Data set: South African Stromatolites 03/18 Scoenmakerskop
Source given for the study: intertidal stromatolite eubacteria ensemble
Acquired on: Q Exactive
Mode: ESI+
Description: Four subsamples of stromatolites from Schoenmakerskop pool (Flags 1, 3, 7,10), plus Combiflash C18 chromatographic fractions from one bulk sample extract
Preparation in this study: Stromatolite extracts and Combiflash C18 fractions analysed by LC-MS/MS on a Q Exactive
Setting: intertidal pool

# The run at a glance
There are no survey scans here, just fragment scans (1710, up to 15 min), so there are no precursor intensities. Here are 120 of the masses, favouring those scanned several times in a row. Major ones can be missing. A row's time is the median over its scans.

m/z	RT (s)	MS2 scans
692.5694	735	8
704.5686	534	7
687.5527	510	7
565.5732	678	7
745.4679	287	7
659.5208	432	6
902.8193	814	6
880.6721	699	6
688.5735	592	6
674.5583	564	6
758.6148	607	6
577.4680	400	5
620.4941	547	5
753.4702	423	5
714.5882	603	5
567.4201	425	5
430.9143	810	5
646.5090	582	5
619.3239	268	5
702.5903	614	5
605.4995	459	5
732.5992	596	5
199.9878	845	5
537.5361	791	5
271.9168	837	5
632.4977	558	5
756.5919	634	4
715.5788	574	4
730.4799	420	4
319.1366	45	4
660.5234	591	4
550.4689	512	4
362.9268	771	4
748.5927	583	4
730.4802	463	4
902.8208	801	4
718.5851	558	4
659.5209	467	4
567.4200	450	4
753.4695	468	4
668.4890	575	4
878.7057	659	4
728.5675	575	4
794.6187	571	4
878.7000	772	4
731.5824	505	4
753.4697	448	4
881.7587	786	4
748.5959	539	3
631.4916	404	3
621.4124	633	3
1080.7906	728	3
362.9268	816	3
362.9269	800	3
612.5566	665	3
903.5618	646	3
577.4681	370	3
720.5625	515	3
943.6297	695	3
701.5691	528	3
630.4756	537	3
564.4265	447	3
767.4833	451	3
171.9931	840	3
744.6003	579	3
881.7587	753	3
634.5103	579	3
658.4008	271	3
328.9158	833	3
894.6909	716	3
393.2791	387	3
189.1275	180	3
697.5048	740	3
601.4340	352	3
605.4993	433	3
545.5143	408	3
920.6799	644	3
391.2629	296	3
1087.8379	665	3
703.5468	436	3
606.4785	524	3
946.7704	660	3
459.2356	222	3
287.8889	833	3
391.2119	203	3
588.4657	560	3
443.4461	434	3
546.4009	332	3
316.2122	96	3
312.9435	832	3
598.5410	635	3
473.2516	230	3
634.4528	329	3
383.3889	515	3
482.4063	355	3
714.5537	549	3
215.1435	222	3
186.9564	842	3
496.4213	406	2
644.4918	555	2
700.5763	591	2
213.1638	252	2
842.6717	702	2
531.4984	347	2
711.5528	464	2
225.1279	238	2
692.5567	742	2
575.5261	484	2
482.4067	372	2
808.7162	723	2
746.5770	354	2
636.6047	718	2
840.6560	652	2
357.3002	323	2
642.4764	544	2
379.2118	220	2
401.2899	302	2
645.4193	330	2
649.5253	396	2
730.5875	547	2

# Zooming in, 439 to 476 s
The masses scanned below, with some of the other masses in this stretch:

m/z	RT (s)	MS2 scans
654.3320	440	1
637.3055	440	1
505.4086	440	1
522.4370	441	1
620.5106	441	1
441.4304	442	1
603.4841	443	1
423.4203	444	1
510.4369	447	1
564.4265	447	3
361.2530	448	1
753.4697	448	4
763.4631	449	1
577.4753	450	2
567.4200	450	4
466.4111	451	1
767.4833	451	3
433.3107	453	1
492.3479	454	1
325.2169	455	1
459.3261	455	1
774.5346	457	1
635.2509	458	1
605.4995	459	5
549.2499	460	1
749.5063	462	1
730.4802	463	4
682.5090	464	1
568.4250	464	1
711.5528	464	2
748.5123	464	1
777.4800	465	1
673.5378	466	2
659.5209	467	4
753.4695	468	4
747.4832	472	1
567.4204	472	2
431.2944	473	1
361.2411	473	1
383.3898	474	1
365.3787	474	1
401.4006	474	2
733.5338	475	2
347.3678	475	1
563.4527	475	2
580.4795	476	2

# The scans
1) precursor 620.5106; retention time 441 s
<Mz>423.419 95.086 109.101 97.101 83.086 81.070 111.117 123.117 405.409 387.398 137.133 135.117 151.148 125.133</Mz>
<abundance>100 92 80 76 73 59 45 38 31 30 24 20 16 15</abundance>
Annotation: Tentative composition C34H70NO8+.
Assigned peaks: 81.070: C6H9+; 83.086: C6H11+; 95.086: C7H11+; 97.101: C7H13+; 109.101: C8H13+; 111.117: C8H15+; 123.117: C9H15+; 125.133: C9H17+; 135.117: C10H15+; 137.133: C10H17+; 151.148: C11H19+; 423.419: C28H55O2+

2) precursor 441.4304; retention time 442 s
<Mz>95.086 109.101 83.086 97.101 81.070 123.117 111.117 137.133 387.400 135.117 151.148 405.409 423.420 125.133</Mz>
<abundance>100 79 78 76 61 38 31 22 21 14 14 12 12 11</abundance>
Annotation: Ion C28H57O3+, likely [M+H]+ of C28H56O3; structure open. Likely class: Fatty Acyls.
Assigned peaks: 81.070: C6H9+; 83.086: C6H11+; 95.086: C7H11+; 97.101: C7H13+; 109.101: C8H13+; 111.117: C8H15+; 123.117: C9H15+; 125.133: C9H17+; 135.117: C10H15+; 137.133: C10H17+; 151.148: C11H19+; 387.400: C28H51+; 405.409: C28H53O+; 423.420: C28H55O2+

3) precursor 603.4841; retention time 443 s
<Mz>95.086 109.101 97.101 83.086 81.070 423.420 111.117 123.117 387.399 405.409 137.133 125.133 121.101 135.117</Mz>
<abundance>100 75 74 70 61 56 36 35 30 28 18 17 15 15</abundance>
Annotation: Ion C34H67O8+, likely [M+H]+ of C34H66O8; structure open.
Assigned peaks: 81.070: C6H9+; 83.086: C6H11+; 95.086: C7H11+; 97.101: C7H13+; 109.101: C8H13+; 111.117: C8H15+; 123.117: C9H15+; 125.133: C9H17+; 135.117: C10H15+; 137.133: C10H17+; 405.409: C28H53O+; 423.420: C28H55O2+

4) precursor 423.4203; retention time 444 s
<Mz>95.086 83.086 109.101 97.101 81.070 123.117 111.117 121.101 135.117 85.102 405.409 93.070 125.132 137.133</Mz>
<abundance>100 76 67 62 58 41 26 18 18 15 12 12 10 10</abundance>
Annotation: Elutes with scan 2, and the two masses fit one molecule, C28H56O3, as [M+H]+ there and [M+H-H2O]+ here. That would make the ion C28H55O2+.
Assigned peaks: 81.070: C6H9+; 83.086: C6H11+; 85.102: C6H13+; 93.070: C7H9+; 95.086: C7H11+; 97.101: C7H13+; 109.101: C8H13+; 111.117: C8H15+; 123.117: C9H15+; 125.132: C9H17+; 135.117: C10H15+; 137.133: C10H17+; 405.409: C28H53O+

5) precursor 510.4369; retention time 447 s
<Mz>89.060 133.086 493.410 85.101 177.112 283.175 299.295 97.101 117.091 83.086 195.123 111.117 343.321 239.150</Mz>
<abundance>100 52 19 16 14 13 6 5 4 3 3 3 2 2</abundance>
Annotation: [M+NH4]+ of C27H56O7; a weak lead is CCCCCCCCCCCCCCCOCCOCCOCCOCCOCCOCCO or something close to it. Likely class: Organooxygen compounds.
Assigned peaks: 85.101: C6H13+; 97.101: C7H13+; 283.175: C12H27O7+; 493.410: C27H57O7+

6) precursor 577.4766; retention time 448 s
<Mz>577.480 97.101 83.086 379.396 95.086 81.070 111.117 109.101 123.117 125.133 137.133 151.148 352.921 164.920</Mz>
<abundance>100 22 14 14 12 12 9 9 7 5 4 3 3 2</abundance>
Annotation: By mass alone: 151.148 C11H19+, 137.133 C10H17+, 125.133 C9H17+, 123.117 C9H15+, 111.117 C8H15+, 109.101 C8H13+, 97.101 C7H13+, 95.086 C7H11+, 83.086 C6H11+, 81.070 C6H9+. No confident formula. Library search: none.

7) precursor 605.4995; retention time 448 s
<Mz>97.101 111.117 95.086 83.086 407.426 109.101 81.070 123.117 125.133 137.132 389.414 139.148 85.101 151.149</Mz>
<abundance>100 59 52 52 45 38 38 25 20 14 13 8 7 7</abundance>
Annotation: [M+H]+ of C34H68O8; a weak lead is CC(O)CCCCCCCCCCCCCCCCCCCCCCCC(O)CCOC1OC(CO)C(O)C(O)C1O or something close to it. Likely class: Fatty Acyls.
Assigned peaks: 81.070: C6H9+; 83.086: C6H11+; 85.101: C6H13+; 95.086: C7H11+; 97.101: C7H13+; 109.101: C8H13+; 111.117: C8H15+; 123.117: C9H15+; 125.133: C9H17+; 137.132: C10H17+; 139.148: C10H19+; 151.149: C11H19+; 407.426: C28H55O+

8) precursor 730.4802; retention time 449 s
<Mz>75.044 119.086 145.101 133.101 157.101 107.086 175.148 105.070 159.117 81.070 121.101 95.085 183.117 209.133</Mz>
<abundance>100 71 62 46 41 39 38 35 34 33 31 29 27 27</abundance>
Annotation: By mass alone: 159.117 C12H15+, 157.101 C12H13+, 145.101 C11H13+, 133.101 C10H13+, 119.086 C9H11+, 107.086 C8H11+, 105.070 C8H9+, 95.085 C7H11+, 81.070 C6H9+, 75.044 C3H7O2+. Ranked ion formulas (unconfirmed): C42H69NO7P+, score 0.27. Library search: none.

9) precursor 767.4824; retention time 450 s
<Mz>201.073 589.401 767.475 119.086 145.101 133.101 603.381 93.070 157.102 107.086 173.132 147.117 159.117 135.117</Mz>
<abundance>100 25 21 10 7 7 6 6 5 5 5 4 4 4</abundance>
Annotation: Ion C47H68NaO7+, likely [M+Na]+ of C47H68O7; structure open. Likely class: Prenol lipids.
Assigned peaks: 93.070: C7H9+; 107.086: C8H11+; 119.086: C9H11+; 133.101: C10H13+; 145.101: C11H13+; 147.117: C11H15+; 157.102: C12H13+; 159.117: C12H15+; 173.132: C13H17+; 201.073: C7H14NaO5+; 589.401: C40H54NaO2+; 603.381: C40H52NaO3+

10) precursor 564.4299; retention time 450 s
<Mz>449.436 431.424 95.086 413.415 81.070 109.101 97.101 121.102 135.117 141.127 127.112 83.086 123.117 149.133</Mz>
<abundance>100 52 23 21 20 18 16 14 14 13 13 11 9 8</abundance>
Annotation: By mass alone: 149.133 C11H17+, 135.117 C10H15+, 127.112 C8H15O+, 123.117 C9H15+, 109.101 C8H13+, 97.101 C7H13+, 95.086 C7H11+, 83.086 C6H11+, 81.070 C6H9+. No confident formula. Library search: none.

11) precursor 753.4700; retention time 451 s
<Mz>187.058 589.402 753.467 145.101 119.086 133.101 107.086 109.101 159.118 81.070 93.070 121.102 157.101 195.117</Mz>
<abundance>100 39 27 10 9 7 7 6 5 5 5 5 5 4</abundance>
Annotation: Ion C46H66NaO7+, likely [M+Na]+ of C46H66O7; structure open. Likely class: Prenol lipids.
Chance of each structure for C46H66O7 [M+Na]+: 0.13 Myxoxanthophyll, CC(C=CC=C(C)C=CC=C(C)C=CC(OC1OC(C)C(O)C(O)C1O)C(C)(C)O)=CC=CC=C(C)C=CC=C(C)C=CC1=C(C)CC(O)CC1(C)C; 0.87 not listed
Assigned peaks: 81.070: C6H9+; 93.070: C7H9+; 107.086: C8H11+; 109.101: C8H13+; 119.086: C9H11+; 133.101: C10H13+; 145.101: C11H13+; 157.101: C12H13+; 159.118: C12H15+; 187.058: C6H12NaO5+; 195.117: C15H15+; 589.402: C40H54NaO2+; 753.467: precursor

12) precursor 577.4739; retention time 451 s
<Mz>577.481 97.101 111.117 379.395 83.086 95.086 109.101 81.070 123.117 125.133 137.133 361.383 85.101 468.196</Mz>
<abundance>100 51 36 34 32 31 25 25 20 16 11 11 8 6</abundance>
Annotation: By mass alone: 137.133 C10H17+, 125.133 C9H17+, 123.117 C9H15+, 111.117 C8H15+, 109.101 C8H13+, 97.101 C7H13+, 95.086 C7H11+, 85.101 C6H13+, 83.086 C6H11+, 81.070 C6H9+. No confident formula. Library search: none.

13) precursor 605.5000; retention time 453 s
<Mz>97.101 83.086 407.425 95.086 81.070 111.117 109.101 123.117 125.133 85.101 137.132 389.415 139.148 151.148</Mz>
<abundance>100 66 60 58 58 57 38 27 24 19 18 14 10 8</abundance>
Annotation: [M+H]+ of C34H68O8; a weak lead is CC(O)CCCCCCCCCCCCCCCCCCCCCCCC(O)CCOC1OC(CO)C(O)C(O)C1O or something close to it. Likely class: Fatty Acyls.
Assigned peaks: 81.070: C6H9+; 83.086: C6H11+; 85.101: C6H13+; 95.086: C7H11+; 97.101: C7H13+; 109.101: C8H13+; 111.117: C8H15+; 123.117: C9H15+; 125.133: C9H17+; 137.132: C10H17+; 139.148: C10H19+; 151.148: C11H19+; 407.425: C28H55O+

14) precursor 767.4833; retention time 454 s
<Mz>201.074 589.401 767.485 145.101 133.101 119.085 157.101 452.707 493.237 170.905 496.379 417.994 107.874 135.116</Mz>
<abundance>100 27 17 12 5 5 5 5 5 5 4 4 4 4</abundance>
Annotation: Ion C47H68NaO7+, likely [M+Na]+ of C47H68O7; structure open. This scan alone may not settle the call.
Assigned peaks: 119.085: C9H11+; 133.101: C10H13+; 135.116: C10H15+; 145.101: C11H13+; 157.101: C12H13+; 201.074: C7H14NaO5+; 493.237: C31H34NaO4+; 589.401: C40H54NaO2+; 767.485: precursor

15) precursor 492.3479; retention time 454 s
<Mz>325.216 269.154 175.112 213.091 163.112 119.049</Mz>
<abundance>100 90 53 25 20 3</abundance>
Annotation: Ion C32H46NO3+, likely [M+NH4]+ of C32H42O3; structure open.
Chance of each structure for C32H42O3 [M+NH4]+: 0.07 1-[1,1-bis(4-butoxyphenyl)ethyl]-4-butoxybenzene, CCCCOc1ccc(C(C)(c2ccc(OCCCC)cc2)c2ccc(OCCCC)cc2)cc1; 0.05 CC(C)(C)c1ccc(O)c(Cc2cc(C(C)(C)C)cc(Cc3cc(C(C)(C)C)ccc3O)c2O)c1; 0.88 not listed
Assigned peaks: 163.112: C11H15O+; 175.112: C12H15O+; 213.091: C14H13O2+; 269.154: C18H21O2+; 325.216: C22H29O2+

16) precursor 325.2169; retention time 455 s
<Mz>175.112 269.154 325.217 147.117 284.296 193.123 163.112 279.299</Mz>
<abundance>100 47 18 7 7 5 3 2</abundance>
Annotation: Ion formula C22H29O2+; adduct and structure open.
Assigned peaks: 147.117: C11H15+; 175.112: C12H15O+; 193.123: C12H17O2+; 269.154: C18H21O2+; 325.217: precursor

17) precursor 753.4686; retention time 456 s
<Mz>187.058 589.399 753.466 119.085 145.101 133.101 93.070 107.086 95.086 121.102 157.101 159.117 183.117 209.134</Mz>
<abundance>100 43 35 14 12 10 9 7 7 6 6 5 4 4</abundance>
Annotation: Ion C46H66NaO7+, likely [M+Na]+ of C46H66O7; structure open. Likely class: Prenol lipids.
Chance of each structure for C46H66O7 [M+Na]+: 0.13 Myxoxanthophyll, CC(C=CC=C(C)C=CC=C(C)C=CC(OC1OC(C)C(O)C(O)C1O)C(C)(C)O)=CC=CC=C(C)C=CC=C(C)C=CC1=C(C)CC(O)CC1(C)C; 0.87 not listed
Assigned peaks: 93.070: C7H9+; 95.086: C7H11+; 107.086: C8H11+; 119.085: C9H11+; 133.101: C10H13+; 145.101: C11H13+; 157.101: C12H13+; 159.117: C12H15+; 183.117: C14H15+; 187.058: C6H12NaO5+; 209.134: C16H17+; 589.399: C40H54NaO2+; 753.466: precursor

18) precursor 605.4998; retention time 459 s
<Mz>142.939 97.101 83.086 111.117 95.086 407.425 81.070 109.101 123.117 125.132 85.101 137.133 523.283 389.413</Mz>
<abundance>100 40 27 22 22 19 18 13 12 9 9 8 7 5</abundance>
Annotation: Ion C34H69O8+, likely [M+H]+ of C34H68O8; structure open.
Chance of each structure for C34H68O8 [M+H]+: 0.44 CC(O)CCCCCCCCCCCCCCCCCCCCCCCC(O)CCOC1OC(CO)C(O)C(O)C1O; 0.56 not listed
Assigned peaks: 81.070: C6H9+; 83.086: C6H11+; 85.101: C6H13+; 95.086: C7H11+; 97.101: C7H13+; 109.101: C8H13+; 111.117: C8H15+; 123.117: C9H15+; 125.132: C9H17+; 137.133: C10H17+; 407.425: C28H55O+

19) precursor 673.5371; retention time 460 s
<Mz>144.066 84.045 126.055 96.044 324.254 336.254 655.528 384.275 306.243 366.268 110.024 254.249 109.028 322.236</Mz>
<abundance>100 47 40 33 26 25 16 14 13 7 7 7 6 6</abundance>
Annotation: Tentative composition C37H73N2O8+. This ion alone may not settle the call.
Assigned peaks: 84.045: C4H6NO+; 96.044: C5H6NO+; 109.028: C6H5O2+; 110.024: C5H4NO2+; 126.055: C6H8NO2+; 144.066: C6H10NO3+; 254.249: C16H32NO+; 306.243: C19H32NO2+; 324.254: C19H34NO3+; 336.254: C20H34NO3+; 384.275: C21H38NO5+; 655.528: C37H71N2O7+

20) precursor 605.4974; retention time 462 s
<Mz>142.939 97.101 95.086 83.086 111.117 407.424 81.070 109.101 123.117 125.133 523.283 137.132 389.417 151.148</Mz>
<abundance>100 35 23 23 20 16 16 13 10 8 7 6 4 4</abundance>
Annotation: Ion C34H69O8+, likely [M+H]+ of C34H68O8; structure open.
Chance of each structure for C34H68O8 [M+H]+: 0.44 CC(O)CCCCCCCCCCCCCCCCCCCCCCCC(O)CCOC1OC(CO)C(O)C(O)C1O; 0.56 not listed
Assigned peaks: 81.070: C6H9+; 83.086: C6H11+; 95.086: C7H11+; 97.101: C7H13+; 109.101: C8H13+; 111.117: C8H15+; 123.117: C9H15+; 125.133: C9H17+; 137.132: C10H17+; 407.424: C28H55O+

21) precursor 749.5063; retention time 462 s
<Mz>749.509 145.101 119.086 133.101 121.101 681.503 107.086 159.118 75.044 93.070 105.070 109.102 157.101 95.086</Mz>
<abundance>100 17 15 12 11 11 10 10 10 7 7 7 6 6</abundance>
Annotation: By mass alone: 159.118 C12H15+, 157.101 C12H13+, 145.101 C11H13+, 133.101 C10H13+, 119.086 C9H11+, 109.102 C8H13+, 107.086 C8H11+, 105.070 C8H9+, 95.086 C7H11+, 93.070 C7H9+, 75.044 C3H7O2+. Ranked ion formulas (unconfirmed): C40H69N4O9+, score 0.08. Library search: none.

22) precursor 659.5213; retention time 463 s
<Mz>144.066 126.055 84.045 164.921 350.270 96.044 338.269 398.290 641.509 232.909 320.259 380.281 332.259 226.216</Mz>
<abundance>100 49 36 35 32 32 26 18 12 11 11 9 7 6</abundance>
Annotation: Ion C36H71N2O8+, likely [M+H]+ of C36H70N2O8; structure open.
Assigned peaks: 84.045: C4H6NO+; 96.044: C5H6NO+; 126.055: C6H8NO2+; 144.066: C6H10NO3+; 226.216: C14H28NO+; 320.259: C20H34NO2+; 332.259: C21H34NO2+; 338.269: C20H36NO3+; 350.270: C21H36NO3+; 398.290: C22H40NO5+; 641.509: C36H69N2O7+

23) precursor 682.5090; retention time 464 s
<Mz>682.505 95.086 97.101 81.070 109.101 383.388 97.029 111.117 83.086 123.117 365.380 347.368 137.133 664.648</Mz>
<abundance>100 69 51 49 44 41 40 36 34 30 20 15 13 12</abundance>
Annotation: By mass alone: 137.133 C10H17+, 123.117 C9H15+, 111.117 C8H15+, 109.101 C8H13+, 97.101 C7H13+, 97.029 C5H5O2+, 95.086 C7H11+, 83.086 C6H11+, 81.070 C6H9+. Ranked ion formulas (unconfirmed): C35H72NO11+, score 0.17. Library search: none.

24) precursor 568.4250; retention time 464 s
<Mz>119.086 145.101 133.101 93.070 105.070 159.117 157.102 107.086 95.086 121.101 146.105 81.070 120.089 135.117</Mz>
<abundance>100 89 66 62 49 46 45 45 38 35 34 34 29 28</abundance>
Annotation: By mass alone: 159.117 C12H15+, 157.102 C12H13+, 145.101 C11H13+, 135.117 C10H15+, 133.101 C10H13+, 119.086 C9H11+, 107.086 C8H11+, 105.070 C8H9+, 95.086 C7H11+, 93.070 C7H9+, 81.070 C6H9+. No confident formula. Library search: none.

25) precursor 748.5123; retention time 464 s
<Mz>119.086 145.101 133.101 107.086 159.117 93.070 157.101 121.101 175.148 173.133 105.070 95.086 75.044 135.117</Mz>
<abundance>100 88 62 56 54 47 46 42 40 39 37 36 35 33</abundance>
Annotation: Tentative composition C46H70NO7+. This ion alone may not settle the call.
Assigned peaks: 75.044: C3H7O2+; 93.070: C7H9+; 95.086: C7H11+; 105.070: C8H9+; 107.086: C8H11+; 119.086: C9H11+; 133.101: C10H13+; 135.117: C10H15+; 145.101: C11H13+; 157.101: C12H13+; 159.117: C12H15+; 173.133: C13H17+; 175.148: C13H19+

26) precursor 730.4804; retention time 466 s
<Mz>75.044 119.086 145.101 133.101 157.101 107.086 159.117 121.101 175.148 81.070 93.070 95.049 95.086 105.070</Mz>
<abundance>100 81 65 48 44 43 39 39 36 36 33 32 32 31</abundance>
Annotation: Tentative composition C46H65O7+. What was isolated is the M+1 isotope of that ion.

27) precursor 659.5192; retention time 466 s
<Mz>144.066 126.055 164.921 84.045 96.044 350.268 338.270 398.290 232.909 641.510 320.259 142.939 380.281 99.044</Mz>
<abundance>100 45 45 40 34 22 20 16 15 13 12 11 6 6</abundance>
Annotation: Ion C36H71N2O8+, likely [M+H]+ of C36H70N2O8; structure open.
Assigned peaks: 84.045: C4H6NO+; 96.044: C5H6NO+; 99.044: C5H7O2+; 126.055: C6H8NO2+; 144.066: C6H10NO3+; 320.259: C20H34NO2+; 338.270: C20H36NO3+; 350.268: C21H36NO3+; 398.290: C22H40NO5+; 641.510: C36H69N2O7+

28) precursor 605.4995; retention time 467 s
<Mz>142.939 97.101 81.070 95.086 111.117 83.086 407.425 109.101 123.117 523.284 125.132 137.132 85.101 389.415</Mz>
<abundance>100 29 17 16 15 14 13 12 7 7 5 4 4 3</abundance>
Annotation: Ion C34H69O8+, likely [M+H]+ of C34H68O8; structure open.
Chance of each structure for C34H68O8 [M+H]+: 0.44 CC(O)CCCCCCCCCCCCCCCCCCCCCCCC(O)CCOC1OC(CO)C(O)C(O)C1O; 0.56 not listed
Assigned peaks: 81.070: C6H9+; 83.086: C6H11+; 95.086: C7H11+; 97.101: C7H13+; 109.101: C8H13+; 111.117: C8H15+; 123.117: C9H15+; 125.132: C9H17+; 137.132: C10H17+; 407.425: C28H55O+

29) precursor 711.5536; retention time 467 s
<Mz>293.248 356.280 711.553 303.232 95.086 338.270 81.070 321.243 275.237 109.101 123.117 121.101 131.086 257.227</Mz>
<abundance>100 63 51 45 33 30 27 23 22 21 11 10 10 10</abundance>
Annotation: The ion at 356.280 would be the monomer if this is a proton-bound dimer. By mass alone: 131.086 C10H11+, 123.117 C9H15+, 109.101 C8H13+, 95.086 C7H11+, 81.070 C6H9+. Ranked ion formulas (unconfirmed): C40H75N2O8+, score 0.34. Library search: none.

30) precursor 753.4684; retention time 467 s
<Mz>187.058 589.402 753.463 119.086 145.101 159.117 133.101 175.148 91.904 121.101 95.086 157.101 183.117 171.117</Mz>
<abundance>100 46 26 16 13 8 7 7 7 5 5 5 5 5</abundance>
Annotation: Ion C46H66NaO7+, likely [M+Na]+ of C46H66O7; structure open. Likely class: Prenol lipids.
Chance of each structure for C46H66O7 [M+Na]+: 0.13 Myxoxanthophyll, CC(C=CC=C(C)C=CC=C(C)C=CC(OC1OC(C)C(O)C(O)C1O)C(C)(C)O)=CC=CC=C(C)C=CC=C(C)C=CC1=C(C)CC(O)CC1(C)C; 0.87 not listed
Assigned peaks: 95.086: C7H11+; 119.086: C9H11+; 133.101: C10H13+; 145.101: C11H13+; 157.101: C12H13+; 159.117: C12H15+; 171.117: C13H15+; 175.148: C13H19+; 183.117: C14H15+; 187.058: C6H12NaO5+; 589.402: C40H54NaO2+; 753.463: precursor

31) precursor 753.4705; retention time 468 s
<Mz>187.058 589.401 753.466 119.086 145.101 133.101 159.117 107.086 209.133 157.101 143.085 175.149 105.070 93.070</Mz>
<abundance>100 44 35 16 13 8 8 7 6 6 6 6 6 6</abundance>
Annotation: Ion C46H66NaO7+, likely [M+Na]+ of C46H66O7; structure open. Likely class: Prenol lipids.
Chance of each structure for C46H66O7 [M+Na]+: 0.13 Myxoxanthophyll, CC(C=CC=C(C)C=CC=C(C)C=CC(OC1OC(C)C(O)C(O)C1O)C(C)(C)O)=CC=CC=C(C)C=CC=C(C)C=CC1=C(C)CC(O)CC1(C)C; 0.87 not listed
Assigned peaks: 93.070: C7H9+; 105.070: C8H9+; 107.086: C8H11+; 119.086: C9H11+; 133.101: C10H13+; 143.085: C11H11+; 145.101: C11H13+; 157.101: C12H13+; 159.117: C12H15+; 175.149: C13H19+; 187.058: C6H12NaO5+; 209.133: C16H17+; 589.401: C40H54NaO2+; 753.466: precursor

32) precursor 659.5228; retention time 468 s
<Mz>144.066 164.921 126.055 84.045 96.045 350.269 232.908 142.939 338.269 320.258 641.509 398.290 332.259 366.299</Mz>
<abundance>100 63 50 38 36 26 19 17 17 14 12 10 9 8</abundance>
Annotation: Ion C36H71N2O8+, likely [M+H]+ of C36H70N2O8; structure open.
Assigned peaks: 84.045: C4H6NO+; 96.045: C5H6NO+; 126.055: C6H8NO2+; 144.066: C6H10NO3+; 320.258: C20H34NO2+; 332.259: C21H34NO2+; 338.269: C20H36NO3+; 350.269: C21H36NO3+; 366.299: C22H40NO3+; 398.290: C22H40NO5+; 641.509: C36H69N2O7+

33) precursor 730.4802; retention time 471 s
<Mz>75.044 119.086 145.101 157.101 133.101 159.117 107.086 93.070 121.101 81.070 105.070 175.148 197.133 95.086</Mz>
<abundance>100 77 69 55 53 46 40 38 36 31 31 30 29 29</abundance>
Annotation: By mass alone: 159.117 C12H15+, 157.101 C12H13+, 145.101 C11H13+, 133.101 C10H13+, 119.086 C9H11+, 107.086 C8H11+, 105.070 C8H9+, 95.086 C7H11+, 93.070 C7H9+, 81.070 C6H9+, 75.044 C3H7O2+. Ranked ion formulas (unconfirmed): C42H69NO7P+, score 0.26. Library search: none.

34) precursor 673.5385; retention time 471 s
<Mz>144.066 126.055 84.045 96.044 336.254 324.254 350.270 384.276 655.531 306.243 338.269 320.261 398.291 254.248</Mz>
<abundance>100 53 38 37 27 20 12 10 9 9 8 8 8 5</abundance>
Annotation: By mass alone: 144.066 C6H10NO3+, 126.055 C6H8NO2+, 96.044 C5H6NO+, 84.045 C4H6NO+. Commonly read as 84.045 (glutamate or glutamine fragment), though other structures fit. No confident formula. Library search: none.

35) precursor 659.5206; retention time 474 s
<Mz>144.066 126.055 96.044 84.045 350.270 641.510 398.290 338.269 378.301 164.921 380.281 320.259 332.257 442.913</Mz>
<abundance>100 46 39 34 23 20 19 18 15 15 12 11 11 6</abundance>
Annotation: Ion C36H71N2O8+, likely [M+H]+ of C36H70N2O8; structure open.
Assigned peaks: 84.045: C4H6NO+; 96.044: C5H6NO+; 126.055: C6H8NO2+; 144.066: C6H10NO3+; 320.259: C20H34NO2+; 338.269: C20H36NO3+; 350.270: C21H36NO3+; 398.290: C22H40NO5+; 641.510: C36H69N2O7+

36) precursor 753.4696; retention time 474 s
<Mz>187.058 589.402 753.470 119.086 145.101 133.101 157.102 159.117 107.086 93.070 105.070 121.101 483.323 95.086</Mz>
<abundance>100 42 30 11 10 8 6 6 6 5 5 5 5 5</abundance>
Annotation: Ion C46H66NaO7+, likely [M+Na]+ of C46H66O7; structure open. Likely class: Prenol lipids.
Chance of each structure for C46H66O7 [M+Na]+: 0.14 Myxoxanthophyll, CC(C=CC=C(C)C=CC=C(C)C=CC(OC1OC(C)C(O)C(O)C1O)C(C)(C)O)=CC=CC=C(C)C=CC=C(C)C=CC1=C(C)CC(O)CC1(C)C; 0.86 not listed
Assigned peaks: 93.070: C7H9+; 95.086: C7H11+; 105.070: C8H9+; 107.086: C8H11+; 119.086: C9H11+; 133.101: C10H13+; 145.101: C11H13+; 157.102: C12H13+; 159.117: C12H15+; 187.058: C6H12NaO5+; 483.323: C32H44NaO2+; 589.402: C40H54NaO2+; 753.470: precursor

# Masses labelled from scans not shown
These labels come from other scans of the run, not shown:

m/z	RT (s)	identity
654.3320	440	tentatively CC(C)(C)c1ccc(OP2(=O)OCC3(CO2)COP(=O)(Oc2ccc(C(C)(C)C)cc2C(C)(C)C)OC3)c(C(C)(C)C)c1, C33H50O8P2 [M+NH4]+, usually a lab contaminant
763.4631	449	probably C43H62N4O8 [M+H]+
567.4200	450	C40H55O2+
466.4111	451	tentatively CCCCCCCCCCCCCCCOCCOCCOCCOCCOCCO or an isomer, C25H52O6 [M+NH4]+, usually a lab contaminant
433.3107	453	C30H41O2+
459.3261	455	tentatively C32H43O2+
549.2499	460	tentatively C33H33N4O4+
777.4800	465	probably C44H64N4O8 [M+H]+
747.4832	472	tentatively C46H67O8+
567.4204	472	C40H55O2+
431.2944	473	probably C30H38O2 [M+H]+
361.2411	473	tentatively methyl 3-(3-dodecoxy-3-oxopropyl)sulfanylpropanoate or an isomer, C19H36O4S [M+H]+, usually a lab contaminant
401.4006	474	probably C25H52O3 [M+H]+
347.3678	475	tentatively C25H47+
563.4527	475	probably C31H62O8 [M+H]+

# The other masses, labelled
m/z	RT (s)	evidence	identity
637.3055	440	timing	probably [M+H]+ of the molecule that gives 654.3320 (C33H50O8P2), usually a lab contaminant
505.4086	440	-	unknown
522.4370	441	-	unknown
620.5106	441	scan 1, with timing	probably [M+NH4]+ of the molecule that gives 603.4841 (C34H66O8)
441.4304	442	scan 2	probably C28H56O3 [M+H]+
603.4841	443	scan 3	probably C34H66O8 [M+H]+
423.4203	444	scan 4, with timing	probably [M+H-H2O]+ of the molecule that gives 441.4304 (C28H56O3)
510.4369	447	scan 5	tentatively CCCCCCCCCCCCCCCOCCOCCOCCOCCOCCOCCO or an isomer, C27H56O7 [M+NH4]+, usually a lab contaminant
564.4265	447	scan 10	unknown
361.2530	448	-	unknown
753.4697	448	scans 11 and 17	probably C46H66O7 [M+Na]+
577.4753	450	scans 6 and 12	unknown
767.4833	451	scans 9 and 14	probably C47H68O7 [M+Na]+
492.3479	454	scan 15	probably C32H42O3 [M+NH4]+
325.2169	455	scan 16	C22H29O2+
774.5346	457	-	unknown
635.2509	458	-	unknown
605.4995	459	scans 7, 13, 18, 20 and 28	tentatively CC(O)CCCCCCCCCCCCCCCCCCCCCCCC(O)CCOC1OC(CO)C(O)C(O)C1O or an isomer, C34H68O8 [M+H]+
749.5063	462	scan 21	unknown
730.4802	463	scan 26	perhaps an isotope peak of C46H65O7+
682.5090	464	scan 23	unknown
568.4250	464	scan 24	unknown
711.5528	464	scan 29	unknown
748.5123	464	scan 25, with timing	probably [M+NH4]+ of the molecule that gives 753.4695 (C46H66O7)
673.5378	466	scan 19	tentatively C37H73N2O8+
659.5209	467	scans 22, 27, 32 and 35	probably C36H70N2O8 [M+H]+
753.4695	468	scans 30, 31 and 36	probably C46H66O7 [M+Na]+
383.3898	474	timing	probably [M+H-H2O]+ of the molecule that gives 401.4006 (C25H52O3)
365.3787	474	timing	probably [M+H-2H2O]+ of the molecule that gives 401.4006 (C25H52O3)
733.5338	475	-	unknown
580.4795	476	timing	probably [M+NH4]+ of the molecule that gives 563.4527 (C31H62O8)

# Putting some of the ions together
- At 440 s, 2 masses probably come from one molecule, tentatively CC(C)(C)c1ccc(OP2(=O)OCC3(CO2)COP(=O)(Oc2ccc(C(C)(C)C)cc2C(C)(C)C)OC3)c(C(C)(C)C)c1 (C33H50O8P2), usually a lab contaminant: 654.3320 [M+NH4]+ and 637.3055 [M+H]+.
- At 442 s, 2 masses probably come from one molecule, C28H56O3: 441.4304 [M+H]+ and 423.4203 [M+H-H2O]+.
- At 443 s, 2 masses probably come from one molecule, C34H66O8: 603.4841 [M+H]+ and 620.5106 [M+NH4]+.
- At 468 s, 2 masses probably come from one molecule, C46H66O7: 753.4695 [M+Na]+ and 748.5123 [M+NH4]+.
- At 474 s, 3 masses probably come from one molecule, C25H52O3: 401.4006 [M+H]+, 383.3898 [M+H-H2O]+ and 365.3787 [M+H-2H2O]+.
- At 475 s, 2 masses probably come from one molecule, C31H62O8: 563.4527 [M+H]+ and 580.4795 [M+NH4]+.